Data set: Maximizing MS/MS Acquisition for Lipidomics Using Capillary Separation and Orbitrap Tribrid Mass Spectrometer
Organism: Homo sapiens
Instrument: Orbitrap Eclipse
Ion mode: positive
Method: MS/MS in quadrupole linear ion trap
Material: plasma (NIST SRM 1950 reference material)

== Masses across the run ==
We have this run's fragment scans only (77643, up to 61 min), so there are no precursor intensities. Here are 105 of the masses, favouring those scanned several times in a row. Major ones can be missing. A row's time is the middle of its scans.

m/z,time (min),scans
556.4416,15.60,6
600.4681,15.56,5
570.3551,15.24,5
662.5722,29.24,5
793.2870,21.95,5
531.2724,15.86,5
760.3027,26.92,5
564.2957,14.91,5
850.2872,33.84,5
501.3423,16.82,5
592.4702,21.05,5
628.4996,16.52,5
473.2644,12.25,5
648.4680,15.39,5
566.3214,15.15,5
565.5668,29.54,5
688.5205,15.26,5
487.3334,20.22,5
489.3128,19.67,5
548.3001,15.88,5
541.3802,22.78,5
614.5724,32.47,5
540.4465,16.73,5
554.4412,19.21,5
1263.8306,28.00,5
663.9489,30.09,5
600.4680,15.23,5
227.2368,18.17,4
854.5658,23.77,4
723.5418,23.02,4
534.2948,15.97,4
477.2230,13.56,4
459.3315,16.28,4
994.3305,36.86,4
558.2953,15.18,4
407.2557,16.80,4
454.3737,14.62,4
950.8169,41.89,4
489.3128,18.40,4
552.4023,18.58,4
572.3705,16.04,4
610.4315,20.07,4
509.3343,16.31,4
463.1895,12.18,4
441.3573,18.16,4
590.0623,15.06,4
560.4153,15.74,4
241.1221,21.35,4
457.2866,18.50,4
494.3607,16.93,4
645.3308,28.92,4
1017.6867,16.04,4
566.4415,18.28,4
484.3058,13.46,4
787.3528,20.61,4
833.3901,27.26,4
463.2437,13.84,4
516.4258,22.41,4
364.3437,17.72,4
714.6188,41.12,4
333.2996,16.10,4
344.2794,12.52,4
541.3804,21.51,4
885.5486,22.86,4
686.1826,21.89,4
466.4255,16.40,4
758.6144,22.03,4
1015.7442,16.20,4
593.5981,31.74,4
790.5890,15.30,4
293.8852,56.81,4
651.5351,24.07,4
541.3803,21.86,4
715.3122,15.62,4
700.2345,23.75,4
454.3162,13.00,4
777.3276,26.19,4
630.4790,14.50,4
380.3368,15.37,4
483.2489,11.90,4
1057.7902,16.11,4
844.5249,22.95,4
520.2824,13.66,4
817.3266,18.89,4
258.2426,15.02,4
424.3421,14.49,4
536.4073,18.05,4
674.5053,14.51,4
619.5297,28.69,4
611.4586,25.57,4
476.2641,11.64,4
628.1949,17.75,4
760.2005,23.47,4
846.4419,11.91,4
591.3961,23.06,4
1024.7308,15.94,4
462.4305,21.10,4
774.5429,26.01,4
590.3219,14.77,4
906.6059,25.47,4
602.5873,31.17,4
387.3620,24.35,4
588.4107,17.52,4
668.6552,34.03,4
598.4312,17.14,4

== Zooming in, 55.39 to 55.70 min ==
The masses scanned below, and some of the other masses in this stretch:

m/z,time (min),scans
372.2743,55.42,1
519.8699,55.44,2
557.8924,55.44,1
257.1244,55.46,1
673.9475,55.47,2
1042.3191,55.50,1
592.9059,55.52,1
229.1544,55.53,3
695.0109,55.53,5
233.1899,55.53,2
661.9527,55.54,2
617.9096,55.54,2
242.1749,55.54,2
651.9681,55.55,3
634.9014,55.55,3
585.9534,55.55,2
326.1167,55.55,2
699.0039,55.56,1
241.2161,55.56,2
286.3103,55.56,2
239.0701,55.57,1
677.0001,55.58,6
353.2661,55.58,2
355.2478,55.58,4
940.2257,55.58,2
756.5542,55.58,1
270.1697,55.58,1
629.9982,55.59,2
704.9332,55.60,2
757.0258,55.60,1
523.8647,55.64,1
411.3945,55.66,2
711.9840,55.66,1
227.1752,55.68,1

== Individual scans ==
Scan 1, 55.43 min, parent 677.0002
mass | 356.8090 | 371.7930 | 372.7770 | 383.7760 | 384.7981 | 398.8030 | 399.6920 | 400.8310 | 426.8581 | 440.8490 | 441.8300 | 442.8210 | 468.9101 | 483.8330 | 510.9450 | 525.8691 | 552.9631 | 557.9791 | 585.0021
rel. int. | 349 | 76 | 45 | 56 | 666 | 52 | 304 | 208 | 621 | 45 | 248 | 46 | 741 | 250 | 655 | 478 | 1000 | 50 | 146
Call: Likely inorganic or metal-containing ion. Confidence 0.65.

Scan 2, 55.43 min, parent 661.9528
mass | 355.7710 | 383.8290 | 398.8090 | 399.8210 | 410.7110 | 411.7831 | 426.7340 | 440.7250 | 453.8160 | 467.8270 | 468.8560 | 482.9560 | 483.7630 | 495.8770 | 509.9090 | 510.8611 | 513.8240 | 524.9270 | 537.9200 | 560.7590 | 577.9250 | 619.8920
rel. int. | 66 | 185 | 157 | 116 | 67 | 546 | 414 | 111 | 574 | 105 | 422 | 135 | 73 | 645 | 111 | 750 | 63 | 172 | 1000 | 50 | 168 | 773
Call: Likely inorganic or metal-containing ion. Confidence 0.65.

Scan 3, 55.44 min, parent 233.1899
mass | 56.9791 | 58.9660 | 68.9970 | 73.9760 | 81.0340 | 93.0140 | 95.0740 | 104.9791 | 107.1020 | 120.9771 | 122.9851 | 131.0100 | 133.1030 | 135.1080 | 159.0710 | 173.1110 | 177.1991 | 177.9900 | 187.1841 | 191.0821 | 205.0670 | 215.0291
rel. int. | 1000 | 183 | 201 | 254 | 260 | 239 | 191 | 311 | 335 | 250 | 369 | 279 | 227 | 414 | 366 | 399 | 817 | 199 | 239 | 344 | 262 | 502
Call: Losses from the precursor: CH2O2 to 187.1841. Formula: undetermined. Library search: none.

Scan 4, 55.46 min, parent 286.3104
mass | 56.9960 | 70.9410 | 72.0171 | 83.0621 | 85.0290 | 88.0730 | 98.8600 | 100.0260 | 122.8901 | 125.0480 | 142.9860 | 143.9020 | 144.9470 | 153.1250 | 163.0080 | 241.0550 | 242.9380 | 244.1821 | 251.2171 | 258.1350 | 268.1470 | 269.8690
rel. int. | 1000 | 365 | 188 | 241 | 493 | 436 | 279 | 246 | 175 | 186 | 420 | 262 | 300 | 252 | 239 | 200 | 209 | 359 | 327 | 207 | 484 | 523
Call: Best ion formula, uncertain: C18H40NO+. Much of the strong signal is not assigned to this ion.

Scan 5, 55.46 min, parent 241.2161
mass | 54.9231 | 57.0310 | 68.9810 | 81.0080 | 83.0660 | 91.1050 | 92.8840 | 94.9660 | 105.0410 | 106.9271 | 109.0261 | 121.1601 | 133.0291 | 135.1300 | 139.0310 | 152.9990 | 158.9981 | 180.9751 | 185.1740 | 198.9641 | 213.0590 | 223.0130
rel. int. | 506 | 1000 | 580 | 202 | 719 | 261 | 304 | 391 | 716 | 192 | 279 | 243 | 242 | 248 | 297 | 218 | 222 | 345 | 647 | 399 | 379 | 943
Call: Best ion formula, uncertain: C15H29O2+. Much of the strong signal is not assigned to this ion.

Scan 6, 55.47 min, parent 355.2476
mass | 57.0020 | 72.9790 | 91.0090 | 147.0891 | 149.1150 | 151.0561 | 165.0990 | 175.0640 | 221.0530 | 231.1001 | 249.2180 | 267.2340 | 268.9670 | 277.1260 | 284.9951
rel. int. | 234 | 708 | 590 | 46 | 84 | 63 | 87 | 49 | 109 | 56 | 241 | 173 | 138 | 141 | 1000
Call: Likely siloxane background ion. This scan alone may not settle the call. Confidence 0.93.

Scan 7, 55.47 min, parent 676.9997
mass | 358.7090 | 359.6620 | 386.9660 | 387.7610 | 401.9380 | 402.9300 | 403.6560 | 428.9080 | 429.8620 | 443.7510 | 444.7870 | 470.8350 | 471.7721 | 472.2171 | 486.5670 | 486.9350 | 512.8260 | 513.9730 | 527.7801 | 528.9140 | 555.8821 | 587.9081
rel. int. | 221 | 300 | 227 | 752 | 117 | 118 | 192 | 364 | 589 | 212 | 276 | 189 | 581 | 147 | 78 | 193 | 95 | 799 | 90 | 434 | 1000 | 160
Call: Likely inorganic or metal-containing ion. Confidence 0.65.

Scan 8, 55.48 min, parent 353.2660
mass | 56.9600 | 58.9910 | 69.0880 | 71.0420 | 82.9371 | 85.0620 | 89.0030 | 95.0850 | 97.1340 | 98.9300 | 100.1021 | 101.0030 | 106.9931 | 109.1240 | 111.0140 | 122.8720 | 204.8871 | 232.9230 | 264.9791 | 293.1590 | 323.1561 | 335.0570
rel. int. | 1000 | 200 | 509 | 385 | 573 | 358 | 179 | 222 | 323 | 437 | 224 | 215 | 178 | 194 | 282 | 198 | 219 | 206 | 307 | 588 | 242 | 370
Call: Formula: undetermined. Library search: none.

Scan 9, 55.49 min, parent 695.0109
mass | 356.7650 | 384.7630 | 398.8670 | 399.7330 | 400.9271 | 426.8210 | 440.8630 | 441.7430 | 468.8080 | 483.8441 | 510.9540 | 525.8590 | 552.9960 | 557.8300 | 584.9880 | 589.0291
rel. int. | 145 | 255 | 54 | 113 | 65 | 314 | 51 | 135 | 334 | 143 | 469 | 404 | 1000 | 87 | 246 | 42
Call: Likely inorganic or metal-containing ion. Confidence 0.65.

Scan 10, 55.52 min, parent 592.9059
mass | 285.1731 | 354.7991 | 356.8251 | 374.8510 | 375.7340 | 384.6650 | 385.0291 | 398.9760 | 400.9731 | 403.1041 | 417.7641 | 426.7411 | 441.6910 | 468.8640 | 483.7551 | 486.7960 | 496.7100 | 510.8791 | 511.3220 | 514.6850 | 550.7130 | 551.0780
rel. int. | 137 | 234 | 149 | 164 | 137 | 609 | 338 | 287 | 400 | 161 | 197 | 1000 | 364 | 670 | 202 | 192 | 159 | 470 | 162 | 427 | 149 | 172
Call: Likely inorganic or metal-containing ion. Confidence 0.65.

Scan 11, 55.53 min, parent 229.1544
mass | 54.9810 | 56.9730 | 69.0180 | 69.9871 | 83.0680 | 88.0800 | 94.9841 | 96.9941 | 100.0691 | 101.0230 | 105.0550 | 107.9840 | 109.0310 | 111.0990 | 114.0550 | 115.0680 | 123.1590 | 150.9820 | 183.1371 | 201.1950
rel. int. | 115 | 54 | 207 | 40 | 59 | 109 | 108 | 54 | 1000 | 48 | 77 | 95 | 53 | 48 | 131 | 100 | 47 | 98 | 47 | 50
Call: Best ion formula, uncertain: C11H21N2O3+. This scan alone may not settle the call. Much of the strong signal is not assigned to this ion.

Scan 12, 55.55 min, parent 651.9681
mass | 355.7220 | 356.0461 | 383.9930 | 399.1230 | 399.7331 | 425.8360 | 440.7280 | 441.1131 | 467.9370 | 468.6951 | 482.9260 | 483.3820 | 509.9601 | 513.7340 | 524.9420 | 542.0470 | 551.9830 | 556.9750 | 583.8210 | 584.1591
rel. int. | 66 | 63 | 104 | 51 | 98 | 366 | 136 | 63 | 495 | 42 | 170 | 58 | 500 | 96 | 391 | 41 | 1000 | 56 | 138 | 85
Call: Likely inorganic or metal-containing ion. Confidence 0.65.

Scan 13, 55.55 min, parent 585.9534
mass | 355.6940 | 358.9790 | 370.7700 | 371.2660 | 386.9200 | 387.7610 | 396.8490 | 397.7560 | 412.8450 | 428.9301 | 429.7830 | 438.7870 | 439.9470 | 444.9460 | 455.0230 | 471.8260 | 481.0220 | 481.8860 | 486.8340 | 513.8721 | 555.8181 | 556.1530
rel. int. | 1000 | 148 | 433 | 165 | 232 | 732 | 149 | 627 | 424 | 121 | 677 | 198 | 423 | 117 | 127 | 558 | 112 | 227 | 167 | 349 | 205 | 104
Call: Likely inorganic or metal-containing ion. Confidence 0.65.

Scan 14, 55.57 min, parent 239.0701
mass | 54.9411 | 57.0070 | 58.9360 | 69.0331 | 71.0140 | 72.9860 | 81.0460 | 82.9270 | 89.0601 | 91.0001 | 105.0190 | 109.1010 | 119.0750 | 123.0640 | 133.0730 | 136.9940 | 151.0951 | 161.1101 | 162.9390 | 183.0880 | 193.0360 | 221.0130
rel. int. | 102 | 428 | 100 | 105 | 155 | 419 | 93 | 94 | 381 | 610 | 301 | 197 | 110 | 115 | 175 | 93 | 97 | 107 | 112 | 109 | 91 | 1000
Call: Formula: undetermined. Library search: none.

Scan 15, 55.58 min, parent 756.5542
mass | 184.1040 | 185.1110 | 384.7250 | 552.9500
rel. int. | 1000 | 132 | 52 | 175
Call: Best ion formula, uncertain: C42H79NO8P+. This scan alone may not settle the call. Much of the strong signal is not assigned to this ion.

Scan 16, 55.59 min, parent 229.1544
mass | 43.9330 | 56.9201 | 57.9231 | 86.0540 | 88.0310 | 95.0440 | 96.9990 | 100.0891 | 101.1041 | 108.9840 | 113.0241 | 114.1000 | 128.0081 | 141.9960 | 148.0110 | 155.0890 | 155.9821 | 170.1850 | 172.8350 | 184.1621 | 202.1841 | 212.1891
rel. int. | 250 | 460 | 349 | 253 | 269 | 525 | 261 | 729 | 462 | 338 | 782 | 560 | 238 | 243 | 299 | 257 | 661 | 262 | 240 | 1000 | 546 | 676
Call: Best ion formula, uncertain: C11H21N2O3+. This scan alone may not settle the call. Much of the strong signal is not assigned to this ion.

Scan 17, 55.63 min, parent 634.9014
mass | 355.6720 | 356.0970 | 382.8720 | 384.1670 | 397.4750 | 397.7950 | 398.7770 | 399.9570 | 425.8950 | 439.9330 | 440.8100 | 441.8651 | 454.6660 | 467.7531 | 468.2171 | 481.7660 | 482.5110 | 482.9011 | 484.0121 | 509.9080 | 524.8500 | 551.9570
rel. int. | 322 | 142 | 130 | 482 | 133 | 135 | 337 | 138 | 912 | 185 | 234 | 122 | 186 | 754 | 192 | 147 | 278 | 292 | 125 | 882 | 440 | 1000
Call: Likely inorganic or metal-containing ion. Confidence 0.65.

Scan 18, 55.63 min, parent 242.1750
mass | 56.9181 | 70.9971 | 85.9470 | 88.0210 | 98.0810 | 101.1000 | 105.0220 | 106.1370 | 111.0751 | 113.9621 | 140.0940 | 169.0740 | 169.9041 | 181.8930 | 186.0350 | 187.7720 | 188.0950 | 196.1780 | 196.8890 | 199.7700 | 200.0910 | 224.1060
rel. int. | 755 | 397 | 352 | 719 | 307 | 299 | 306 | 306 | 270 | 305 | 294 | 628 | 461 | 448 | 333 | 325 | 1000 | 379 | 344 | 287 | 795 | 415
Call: Best ion formula, uncertain: C13H24NO3+.

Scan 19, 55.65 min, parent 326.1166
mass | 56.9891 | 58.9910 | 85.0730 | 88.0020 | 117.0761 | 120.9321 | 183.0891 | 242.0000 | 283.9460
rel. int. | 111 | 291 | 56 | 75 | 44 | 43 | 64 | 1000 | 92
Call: Best ion formula, uncertain: C14H20N3O4S+. This scan alone may not settle the call. Much of the strong signal is not assigned to this ion.

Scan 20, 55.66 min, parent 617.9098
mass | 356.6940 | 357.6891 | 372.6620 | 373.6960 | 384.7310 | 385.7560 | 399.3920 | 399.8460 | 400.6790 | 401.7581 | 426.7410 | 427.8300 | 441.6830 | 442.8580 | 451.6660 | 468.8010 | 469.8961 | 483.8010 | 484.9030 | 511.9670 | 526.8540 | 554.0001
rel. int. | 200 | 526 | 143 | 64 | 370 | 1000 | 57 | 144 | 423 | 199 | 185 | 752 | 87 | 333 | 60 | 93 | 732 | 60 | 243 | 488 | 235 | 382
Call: Likely inorganic or metal-containing ion. Confidence 0.65.

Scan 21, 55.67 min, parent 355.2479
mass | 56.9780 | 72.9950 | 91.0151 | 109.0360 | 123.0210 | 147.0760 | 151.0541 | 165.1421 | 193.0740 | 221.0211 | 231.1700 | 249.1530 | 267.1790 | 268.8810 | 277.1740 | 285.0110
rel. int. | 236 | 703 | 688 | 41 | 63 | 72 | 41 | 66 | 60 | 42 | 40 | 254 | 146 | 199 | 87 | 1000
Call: Likely siloxane background ion. This scan alone may not settle the call. Confidence 0.93.

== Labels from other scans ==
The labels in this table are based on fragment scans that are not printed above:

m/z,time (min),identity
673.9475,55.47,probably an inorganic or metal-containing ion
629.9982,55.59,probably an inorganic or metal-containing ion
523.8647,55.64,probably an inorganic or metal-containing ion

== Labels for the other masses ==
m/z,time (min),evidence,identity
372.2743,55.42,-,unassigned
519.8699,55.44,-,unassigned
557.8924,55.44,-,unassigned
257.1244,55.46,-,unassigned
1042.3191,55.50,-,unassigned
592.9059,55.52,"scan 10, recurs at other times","probably an inorganic or metal-containing ion (perhaps background, or a peak's tail)"
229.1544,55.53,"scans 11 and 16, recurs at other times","tentatively C11H21N2O3+ (the spectrum may be mixed) (perhaps background, or a peak's tail)"
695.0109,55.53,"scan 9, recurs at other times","probably an inorganic or metal-containing ion (perhaps background, or a peak's tail)"
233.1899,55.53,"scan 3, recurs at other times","unassigned (perhaps background, or a peak's tail)"
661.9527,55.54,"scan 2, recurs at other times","probably an inorganic or metal-containing ion (perhaps background, or a peak's tail)"
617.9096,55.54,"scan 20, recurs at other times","probably an inorganic or metal-containing ion (perhaps background, or a peak's tail)"
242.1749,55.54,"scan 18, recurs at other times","tentatively C13H24NO3+ (perhaps background, or a peak's tail)"
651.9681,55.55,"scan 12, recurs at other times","probably an inorganic or metal-containing ion (perhaps background, or a peak's tail)"
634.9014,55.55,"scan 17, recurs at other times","probably an inorganic or metal-containing ion (perhaps background, or a peak's tail)"
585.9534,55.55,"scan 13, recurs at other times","probably an inorganic or metal-containing ion (perhaps background, or a peak's tail)"
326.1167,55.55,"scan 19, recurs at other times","tentatively C14H20N3O4S+ (the spectrum may be mixed) (perhaps background, or a peak's tail)"
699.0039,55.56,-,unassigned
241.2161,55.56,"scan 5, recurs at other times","tentatively C15H29O2+ (the spectrum may be mixed) (perhaps background, or a peak's tail)"
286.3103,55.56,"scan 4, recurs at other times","tentatively C18H40NO+ (the spectrum may be mixed) (perhaps background, or a peak's tail)"
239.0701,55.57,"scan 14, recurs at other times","unassigned (perhaps background, or a peak's tail)"
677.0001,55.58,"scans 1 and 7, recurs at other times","probably an inorganic or metal-containing ion (perhaps background, or a peak's tail)"
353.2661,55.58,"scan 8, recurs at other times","unassigned (perhaps background, or a peak's tail)"
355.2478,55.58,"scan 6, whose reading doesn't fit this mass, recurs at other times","unassigned (perhaps background, or a peak's tail)"
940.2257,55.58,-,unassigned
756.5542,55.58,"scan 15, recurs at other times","tentatively C42H79NO8P+ (the spectrum may be mixed) (perhaps background, or a peak's tail)"
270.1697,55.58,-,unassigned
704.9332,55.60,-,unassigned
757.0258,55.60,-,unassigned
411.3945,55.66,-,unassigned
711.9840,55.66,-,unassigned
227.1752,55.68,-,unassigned